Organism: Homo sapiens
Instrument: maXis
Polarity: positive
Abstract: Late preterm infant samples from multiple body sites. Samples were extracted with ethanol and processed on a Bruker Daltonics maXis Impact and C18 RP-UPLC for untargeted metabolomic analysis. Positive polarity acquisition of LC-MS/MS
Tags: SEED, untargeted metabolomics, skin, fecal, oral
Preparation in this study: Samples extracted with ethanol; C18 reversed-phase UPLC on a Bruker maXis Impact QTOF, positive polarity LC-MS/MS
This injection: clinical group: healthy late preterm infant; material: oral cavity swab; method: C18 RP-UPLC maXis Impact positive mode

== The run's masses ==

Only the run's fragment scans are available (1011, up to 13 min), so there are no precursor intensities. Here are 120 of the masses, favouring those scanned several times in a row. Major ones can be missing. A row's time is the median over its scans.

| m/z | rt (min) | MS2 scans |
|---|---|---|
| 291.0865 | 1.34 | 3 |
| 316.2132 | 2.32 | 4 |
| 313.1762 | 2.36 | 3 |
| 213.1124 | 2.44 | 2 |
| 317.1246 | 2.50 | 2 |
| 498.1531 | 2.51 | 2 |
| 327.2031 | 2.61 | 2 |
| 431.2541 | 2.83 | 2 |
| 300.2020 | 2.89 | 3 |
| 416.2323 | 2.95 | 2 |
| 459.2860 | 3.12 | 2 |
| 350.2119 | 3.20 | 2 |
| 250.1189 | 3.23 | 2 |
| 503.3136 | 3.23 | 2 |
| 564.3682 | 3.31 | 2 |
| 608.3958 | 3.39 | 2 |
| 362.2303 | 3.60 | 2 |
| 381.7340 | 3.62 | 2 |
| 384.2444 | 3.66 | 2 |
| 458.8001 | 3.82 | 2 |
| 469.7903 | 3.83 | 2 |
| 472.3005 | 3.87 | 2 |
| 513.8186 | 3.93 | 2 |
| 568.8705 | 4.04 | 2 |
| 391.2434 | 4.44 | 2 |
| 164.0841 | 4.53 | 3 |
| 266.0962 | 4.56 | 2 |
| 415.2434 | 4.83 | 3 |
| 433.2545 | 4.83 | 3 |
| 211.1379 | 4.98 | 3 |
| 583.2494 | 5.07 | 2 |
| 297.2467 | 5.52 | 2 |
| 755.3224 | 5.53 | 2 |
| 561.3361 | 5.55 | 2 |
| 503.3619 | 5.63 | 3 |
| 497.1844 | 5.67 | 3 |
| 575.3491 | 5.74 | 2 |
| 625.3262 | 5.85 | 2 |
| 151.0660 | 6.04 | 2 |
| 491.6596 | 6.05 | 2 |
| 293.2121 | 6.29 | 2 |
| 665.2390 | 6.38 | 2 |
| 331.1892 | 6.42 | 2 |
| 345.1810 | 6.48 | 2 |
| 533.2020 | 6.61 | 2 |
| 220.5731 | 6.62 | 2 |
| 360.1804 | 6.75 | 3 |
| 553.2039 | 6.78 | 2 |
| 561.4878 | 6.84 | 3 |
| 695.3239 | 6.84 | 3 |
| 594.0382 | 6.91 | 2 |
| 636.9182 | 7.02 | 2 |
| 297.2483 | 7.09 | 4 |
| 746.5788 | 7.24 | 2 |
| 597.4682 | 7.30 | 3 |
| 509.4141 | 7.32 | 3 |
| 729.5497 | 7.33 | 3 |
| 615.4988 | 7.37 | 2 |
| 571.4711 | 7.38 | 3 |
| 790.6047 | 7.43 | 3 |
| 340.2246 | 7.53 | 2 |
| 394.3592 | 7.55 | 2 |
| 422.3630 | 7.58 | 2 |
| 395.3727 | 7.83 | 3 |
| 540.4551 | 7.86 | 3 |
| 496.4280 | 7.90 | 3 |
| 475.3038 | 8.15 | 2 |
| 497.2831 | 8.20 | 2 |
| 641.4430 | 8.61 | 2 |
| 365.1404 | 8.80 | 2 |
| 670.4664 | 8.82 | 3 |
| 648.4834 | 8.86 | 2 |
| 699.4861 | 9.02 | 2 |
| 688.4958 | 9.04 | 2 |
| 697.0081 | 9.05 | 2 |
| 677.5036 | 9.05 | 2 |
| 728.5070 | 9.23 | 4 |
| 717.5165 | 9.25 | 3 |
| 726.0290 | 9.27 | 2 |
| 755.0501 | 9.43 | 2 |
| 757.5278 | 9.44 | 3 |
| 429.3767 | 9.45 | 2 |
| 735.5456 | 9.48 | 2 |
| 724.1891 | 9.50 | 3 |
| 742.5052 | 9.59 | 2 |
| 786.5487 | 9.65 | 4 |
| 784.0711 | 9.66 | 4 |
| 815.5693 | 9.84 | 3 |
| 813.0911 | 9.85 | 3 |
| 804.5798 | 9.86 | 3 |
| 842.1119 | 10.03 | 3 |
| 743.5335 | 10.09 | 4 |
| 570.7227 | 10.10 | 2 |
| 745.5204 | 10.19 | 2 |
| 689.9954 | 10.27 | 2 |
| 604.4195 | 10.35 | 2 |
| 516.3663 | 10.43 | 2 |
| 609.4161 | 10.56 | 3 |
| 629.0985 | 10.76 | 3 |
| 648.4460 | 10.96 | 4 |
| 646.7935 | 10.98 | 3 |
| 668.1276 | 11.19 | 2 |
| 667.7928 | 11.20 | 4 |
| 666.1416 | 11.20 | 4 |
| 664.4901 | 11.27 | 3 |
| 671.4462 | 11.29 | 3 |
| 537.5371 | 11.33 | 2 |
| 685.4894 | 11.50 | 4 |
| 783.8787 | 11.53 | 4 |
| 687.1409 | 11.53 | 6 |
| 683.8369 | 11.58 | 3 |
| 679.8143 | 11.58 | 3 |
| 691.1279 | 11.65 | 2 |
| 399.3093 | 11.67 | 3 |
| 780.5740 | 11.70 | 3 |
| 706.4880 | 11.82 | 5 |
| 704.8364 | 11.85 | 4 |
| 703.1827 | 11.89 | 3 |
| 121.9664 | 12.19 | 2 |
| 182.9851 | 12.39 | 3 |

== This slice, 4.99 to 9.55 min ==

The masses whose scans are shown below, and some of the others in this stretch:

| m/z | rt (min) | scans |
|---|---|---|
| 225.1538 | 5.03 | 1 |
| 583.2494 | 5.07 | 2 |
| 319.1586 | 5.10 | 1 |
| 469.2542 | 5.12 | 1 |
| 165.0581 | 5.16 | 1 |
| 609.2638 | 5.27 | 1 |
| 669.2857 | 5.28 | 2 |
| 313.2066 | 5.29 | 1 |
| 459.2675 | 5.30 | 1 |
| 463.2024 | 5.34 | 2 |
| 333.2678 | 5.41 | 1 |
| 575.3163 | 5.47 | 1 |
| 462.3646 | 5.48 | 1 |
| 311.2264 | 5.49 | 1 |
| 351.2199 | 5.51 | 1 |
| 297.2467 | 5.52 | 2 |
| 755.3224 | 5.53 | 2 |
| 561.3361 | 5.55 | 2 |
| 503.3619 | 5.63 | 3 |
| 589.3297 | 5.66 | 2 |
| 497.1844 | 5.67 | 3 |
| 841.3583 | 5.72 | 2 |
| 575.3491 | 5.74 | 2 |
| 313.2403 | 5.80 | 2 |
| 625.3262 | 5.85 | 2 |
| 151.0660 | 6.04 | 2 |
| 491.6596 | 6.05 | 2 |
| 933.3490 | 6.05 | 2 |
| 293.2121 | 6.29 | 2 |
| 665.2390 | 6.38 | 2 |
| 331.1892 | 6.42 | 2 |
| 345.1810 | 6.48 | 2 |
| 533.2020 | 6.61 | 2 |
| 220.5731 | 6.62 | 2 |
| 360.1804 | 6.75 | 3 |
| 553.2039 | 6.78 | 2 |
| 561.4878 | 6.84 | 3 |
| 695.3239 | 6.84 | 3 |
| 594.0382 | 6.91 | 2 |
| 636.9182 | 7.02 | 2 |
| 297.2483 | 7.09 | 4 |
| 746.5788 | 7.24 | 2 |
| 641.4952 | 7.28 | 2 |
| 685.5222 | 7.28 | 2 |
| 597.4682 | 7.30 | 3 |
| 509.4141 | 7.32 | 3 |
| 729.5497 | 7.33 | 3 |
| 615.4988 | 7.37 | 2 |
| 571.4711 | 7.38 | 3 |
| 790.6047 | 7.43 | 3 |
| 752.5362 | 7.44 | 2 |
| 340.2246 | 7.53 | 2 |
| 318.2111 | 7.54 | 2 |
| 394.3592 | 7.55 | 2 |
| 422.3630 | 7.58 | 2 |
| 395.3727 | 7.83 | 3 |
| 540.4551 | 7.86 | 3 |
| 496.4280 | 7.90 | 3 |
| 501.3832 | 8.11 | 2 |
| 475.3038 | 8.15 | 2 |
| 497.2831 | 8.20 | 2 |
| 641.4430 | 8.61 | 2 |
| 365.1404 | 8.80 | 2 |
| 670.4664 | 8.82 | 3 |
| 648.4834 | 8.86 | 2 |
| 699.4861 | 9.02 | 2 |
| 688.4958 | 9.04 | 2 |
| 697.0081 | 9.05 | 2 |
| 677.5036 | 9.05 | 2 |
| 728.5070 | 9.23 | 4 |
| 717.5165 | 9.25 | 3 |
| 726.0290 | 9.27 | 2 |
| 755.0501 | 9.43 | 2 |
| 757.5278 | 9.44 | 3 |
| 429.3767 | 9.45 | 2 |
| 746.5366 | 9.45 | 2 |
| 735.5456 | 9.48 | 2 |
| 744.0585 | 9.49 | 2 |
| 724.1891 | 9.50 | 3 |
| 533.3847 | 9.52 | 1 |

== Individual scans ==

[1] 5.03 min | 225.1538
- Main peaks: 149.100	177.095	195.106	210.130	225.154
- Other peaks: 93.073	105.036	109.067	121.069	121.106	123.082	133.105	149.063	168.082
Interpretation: Not annotated.

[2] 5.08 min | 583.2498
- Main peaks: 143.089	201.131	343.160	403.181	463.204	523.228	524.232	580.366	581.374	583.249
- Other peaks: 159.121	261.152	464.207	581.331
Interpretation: Precursor loses C2H4O2 to 523.228.

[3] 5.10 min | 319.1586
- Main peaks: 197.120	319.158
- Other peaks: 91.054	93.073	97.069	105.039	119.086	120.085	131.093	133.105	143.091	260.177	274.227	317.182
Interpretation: Candidate ion formulas, none certain: C16H23N4OS+, score 0.10. Low-mass fragments fit 119.086 C9H11+.

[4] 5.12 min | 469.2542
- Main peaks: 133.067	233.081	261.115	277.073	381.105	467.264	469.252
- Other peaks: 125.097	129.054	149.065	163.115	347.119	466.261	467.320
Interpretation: Unknown.

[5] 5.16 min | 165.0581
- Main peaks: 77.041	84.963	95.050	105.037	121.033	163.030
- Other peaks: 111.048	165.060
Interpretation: Candidate ion formulas, none certain: C6H13O3S+, score 0.41. Precursor loses C2H4O2 to 105.037.

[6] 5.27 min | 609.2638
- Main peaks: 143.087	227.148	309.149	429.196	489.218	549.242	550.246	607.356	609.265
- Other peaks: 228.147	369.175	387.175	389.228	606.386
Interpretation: Precursor loses C2H4O2 to 549.242. Low-mass fragments fit 143.087 C11H11+.

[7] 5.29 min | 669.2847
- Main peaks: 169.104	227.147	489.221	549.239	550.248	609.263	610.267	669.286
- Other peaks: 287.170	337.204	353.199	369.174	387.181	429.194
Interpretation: Precursor loses C2H4O2 to 609.263, C6H12O6 to 489.221.

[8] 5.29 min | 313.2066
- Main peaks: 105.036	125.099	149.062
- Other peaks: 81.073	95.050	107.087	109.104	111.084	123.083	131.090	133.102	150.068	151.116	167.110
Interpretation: Low-mass fragments fit 133.102 C10H13+, 107.087 C8H11+.

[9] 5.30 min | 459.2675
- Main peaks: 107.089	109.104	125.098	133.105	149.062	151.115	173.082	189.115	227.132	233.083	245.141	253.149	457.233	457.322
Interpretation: No annotation.

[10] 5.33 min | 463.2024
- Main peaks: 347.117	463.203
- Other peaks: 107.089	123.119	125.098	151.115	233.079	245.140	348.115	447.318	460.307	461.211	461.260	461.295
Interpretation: Low-mass fragments fit 125.098 C8H13O+.

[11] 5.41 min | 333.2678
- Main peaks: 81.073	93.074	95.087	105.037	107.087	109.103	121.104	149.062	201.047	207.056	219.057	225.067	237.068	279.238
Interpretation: Precursor loses 3 H2O to 279.238. Low-mass fragments fit 109.103 C8H13+, 107.087 C8H11+.

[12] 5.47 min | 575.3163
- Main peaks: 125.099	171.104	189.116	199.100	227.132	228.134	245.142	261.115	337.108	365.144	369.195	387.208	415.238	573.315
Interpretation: No annotation.

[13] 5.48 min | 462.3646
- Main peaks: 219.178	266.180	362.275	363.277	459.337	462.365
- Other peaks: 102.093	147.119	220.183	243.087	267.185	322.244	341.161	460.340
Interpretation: Low-mass fragments fit 102.093 C5H12NO+.

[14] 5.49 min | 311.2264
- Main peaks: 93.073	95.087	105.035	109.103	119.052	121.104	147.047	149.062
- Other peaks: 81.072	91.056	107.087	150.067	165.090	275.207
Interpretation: Low-mass fragments fit 109.103 C8H13+, 95.087 C7H11+.

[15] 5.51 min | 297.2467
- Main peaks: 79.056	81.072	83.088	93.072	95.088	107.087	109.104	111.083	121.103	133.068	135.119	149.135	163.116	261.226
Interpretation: Precursor loses 2 H2O to 261.226.

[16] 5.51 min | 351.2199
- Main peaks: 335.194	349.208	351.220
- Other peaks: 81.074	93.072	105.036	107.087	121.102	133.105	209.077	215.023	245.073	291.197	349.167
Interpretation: Ion formula C20H31O5+; adduct and structure open. A better scan would help confirm this.

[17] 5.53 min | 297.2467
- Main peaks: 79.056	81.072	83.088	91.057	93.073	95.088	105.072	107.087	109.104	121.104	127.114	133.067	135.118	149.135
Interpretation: Low-mass fragments fit 107.087 C8H11+.

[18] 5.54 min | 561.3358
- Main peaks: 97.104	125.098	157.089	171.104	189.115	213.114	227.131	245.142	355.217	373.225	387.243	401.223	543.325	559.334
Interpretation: Candidate ion formulas, none certain: C34H45N2O5+, score 0.08. Precursor loses H2O to 543.325. Low-mass fragments fit 125.098 C8H13O+.

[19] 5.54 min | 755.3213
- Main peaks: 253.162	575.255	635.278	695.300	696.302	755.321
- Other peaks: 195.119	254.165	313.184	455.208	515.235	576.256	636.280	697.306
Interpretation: Precursor loses C2H4O2 to 695.300, C6H12O6 to 575.255.

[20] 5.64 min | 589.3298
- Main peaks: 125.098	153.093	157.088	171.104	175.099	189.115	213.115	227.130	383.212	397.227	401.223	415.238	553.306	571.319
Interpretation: Precursor loses H2O to 571.319, 2 H2O to 553.306. Low-mass fragments fit 125.098 C8H13O+.

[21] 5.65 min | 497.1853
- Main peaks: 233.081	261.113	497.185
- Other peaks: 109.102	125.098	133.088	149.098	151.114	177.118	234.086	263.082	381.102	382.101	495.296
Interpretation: Low-mass fragments fit 109.102 C8H13+.

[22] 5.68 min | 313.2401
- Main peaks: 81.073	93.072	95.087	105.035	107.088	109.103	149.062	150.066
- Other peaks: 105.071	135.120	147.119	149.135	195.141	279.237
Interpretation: Ion formula C18H33O4+; adduct and structure open. A better scan would help confirm this. (p = 0.96).
Peak formulas, by exact mass:
  m/z 149.062 C9H9O2+
  m/z 105.071 C8H9+
  m/z 105.035 C7H5O+
  m/z 95.087 C7H11+

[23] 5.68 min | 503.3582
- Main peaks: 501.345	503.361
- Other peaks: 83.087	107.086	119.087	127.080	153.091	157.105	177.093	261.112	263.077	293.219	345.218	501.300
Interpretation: Low-mass fragments fit 119.087 C9H11+, 83.087 C6H11+.

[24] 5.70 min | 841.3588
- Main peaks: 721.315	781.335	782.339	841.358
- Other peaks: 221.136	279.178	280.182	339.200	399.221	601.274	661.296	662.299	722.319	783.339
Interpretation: Precursor loses C2H4O2 to 781.335, C6H12O6 to 661.296.

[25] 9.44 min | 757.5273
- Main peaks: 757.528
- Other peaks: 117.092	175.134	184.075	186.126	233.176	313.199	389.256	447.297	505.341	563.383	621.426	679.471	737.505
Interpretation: Tentative composition C42H75N2NaO6P+. This ion alone may not settle the call. (p = 0.87).
Peak formulas, by exact mass:
  m/z 757.528 precursor
  m/z 186.126 C11H17NNa+
  m/z 175.134 C9H19O3+
  m/z 117.092 C6H13O2+

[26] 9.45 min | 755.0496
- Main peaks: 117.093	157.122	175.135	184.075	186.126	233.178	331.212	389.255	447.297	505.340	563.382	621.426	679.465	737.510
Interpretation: Low-mass fragments fit 117.093 C6H13O2+.

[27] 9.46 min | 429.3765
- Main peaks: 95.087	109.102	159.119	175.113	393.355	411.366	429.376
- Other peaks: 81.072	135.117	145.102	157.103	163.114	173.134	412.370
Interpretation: Tentatively CCC(CCC(C)C1CCC2C3C(=O)C=C4CC(O)CCC4(C)C3CCC12C)C(C)C or a related isomer (C29H48O2, [M+H]+). (p = 0.51). Likely class: Steroids and steroid derivatives.
Structure candidates for C29H48O2 [M+H]+, most likely first:
  0.24 CCC(CCC(C)C1CCC2C3C(=O)C=C4CC(O)CCC4(C)C3CCC12C)C(C)C
  0.10 6alpha-hydroxystigmast-4-en-3-one, CCC(CCC(C)C1CCC2C3CC(O)C4=CC(=O)CCC4(C)C3CCC12C)C(C)C
  0.05 CCC(CCC(C)C1CCC2C3C(C=O)=C4CC(O)CCC4(C)C3CCC12C)C(C)C
  0.61 other
Peak formulas, by exact mass:
  m/z 429.376 precursor
  m/z 411.366 C29H47O+
  m/z 393.355 C29H45+
  m/z 175.113 C12H15O+
  m/z 173.134 C13H17+
  m/z 157.103 C12H13+
  m/z 145.102 C11H13+
  m/z 135.117 C10H15+
  m/z 109.102 C8H13+
  m/z 95.087 C7H11+

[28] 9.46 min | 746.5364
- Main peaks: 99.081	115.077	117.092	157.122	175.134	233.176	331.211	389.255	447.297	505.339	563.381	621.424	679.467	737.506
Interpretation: Low-mass fragments fit 115.077 C6H11O2+.

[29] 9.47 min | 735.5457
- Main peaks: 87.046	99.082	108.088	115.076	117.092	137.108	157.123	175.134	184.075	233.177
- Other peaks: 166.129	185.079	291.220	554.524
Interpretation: Tentative composition C42H76N2O6P+. A better scan would help confirm this. (p = 0.89).
Peak formulas, by exact mass:
  m/z 184.075 C5H15NO4P+
  m/z 175.134 C9H19O3+
  m/z 157.123 C9H17O2+
  m/z 117.092 C6H13O2+
  m/z 115.076 C6H11O2+
  m/z 99.082 C6H11O+

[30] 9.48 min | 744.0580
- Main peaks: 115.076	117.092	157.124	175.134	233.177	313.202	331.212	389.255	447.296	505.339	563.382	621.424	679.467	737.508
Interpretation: Low-mass fragments fit 157.124 C9H17O2+.

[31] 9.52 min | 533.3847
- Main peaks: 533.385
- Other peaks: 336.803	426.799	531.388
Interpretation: Tentative composition C30H54NaO6+. This ion alone may not settle the call.

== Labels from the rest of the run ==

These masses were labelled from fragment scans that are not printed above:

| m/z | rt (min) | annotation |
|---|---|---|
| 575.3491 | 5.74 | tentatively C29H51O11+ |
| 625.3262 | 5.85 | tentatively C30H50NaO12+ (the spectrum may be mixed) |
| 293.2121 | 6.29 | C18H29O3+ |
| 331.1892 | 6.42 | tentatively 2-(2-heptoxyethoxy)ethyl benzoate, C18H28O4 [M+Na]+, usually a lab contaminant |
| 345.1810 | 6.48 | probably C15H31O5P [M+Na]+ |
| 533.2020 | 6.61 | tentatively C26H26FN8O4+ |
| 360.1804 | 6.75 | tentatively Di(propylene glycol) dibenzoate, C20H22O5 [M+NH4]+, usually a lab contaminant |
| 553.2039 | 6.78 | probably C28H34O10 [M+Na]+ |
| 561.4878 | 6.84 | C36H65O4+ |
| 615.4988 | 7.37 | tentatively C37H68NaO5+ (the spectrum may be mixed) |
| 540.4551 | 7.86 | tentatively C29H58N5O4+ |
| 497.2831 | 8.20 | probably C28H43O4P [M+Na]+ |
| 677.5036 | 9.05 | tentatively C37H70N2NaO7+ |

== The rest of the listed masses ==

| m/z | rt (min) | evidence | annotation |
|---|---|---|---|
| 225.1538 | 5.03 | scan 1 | unassigned |
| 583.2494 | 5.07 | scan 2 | unassigned |
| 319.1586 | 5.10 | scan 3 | unassigned |
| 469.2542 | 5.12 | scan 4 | unassigned |
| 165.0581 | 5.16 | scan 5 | unassigned |
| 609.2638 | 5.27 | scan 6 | unassigned |
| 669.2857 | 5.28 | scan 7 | unassigned |
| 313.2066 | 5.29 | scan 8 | unassigned |
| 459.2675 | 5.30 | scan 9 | unassigned |
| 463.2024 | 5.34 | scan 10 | unassigned |
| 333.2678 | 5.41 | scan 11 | unassigned |
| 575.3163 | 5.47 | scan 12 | unassigned |
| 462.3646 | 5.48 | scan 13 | unassigned |
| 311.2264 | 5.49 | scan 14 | unassigned |
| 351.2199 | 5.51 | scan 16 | probably C20H31O5+ |
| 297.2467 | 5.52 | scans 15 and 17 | unassigned |
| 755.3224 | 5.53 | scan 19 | unassigned |
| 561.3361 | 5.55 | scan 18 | unassigned |
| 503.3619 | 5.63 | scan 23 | unassigned |
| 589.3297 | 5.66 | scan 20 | unassigned |
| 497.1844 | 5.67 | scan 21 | unassigned |
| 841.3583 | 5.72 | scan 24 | unassigned |
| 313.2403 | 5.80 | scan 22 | probably C18H33O4+ |
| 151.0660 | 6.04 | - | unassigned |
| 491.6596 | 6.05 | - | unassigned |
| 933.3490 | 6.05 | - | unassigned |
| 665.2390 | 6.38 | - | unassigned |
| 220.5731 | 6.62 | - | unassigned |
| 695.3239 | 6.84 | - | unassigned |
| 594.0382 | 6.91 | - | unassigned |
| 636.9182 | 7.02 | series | probably a PEG-type polymer or detergent, one of a series with steps of C2H4O |
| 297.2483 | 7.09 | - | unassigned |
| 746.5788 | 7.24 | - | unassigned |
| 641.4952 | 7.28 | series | probably a PEG-type polymer or detergent, one of a series with steps of C2H4O |
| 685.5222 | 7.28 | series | probably a PEG-type polymer or detergent, one of a series with steps of C2H4O |
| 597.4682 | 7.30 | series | probably a PEG-type polymer or detergent, one of a series with steps of C2H4O |
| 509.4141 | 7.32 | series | probably a PEG-type polymer or detergent, one of a series with steps of C2H4O |
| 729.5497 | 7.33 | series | probably a PEG-type polymer or detergent, one of a series with steps of C2H4O |
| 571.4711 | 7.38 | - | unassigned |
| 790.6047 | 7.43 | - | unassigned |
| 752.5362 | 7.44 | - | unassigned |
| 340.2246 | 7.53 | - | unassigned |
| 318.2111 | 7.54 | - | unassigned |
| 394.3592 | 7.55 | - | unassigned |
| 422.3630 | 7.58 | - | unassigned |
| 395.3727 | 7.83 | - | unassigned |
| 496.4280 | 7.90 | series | probably a PEG-type polymer or detergent, one of a series with steps of C2H4O |
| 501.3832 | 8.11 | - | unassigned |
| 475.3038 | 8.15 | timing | probably [M+H]+ of the molecule that gives 497.2831 (C28H43O4P) |
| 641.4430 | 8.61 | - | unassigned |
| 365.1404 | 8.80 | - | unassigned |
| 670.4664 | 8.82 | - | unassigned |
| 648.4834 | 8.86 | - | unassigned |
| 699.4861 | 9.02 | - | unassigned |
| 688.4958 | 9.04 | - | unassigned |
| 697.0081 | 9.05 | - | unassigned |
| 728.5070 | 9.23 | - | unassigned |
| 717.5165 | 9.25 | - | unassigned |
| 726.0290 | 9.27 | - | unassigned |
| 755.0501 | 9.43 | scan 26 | unassigned |
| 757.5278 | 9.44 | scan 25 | tentatively C42H75N2NaO6P+ |
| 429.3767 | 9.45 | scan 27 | tentatively CCC(CCC(C)C1CCC2C3C(=O)C=C4CC(O)CCC4(C)C3CCC12C)C(C)C or an isomer, C29H48O2 [M+H]+ |
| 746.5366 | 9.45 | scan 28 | unassigned |
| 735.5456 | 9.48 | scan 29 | tentatively C42H76N2O6P+ |
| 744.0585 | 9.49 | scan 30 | unassigned |
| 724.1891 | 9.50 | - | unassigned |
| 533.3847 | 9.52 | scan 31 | tentatively C30H54NaO6+ |

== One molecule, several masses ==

- At 8.20 min, 2 masses probably come from one molecule, C28H43O4P: 497.2831 [M+Na]+ and 475.3038 [M+H]+.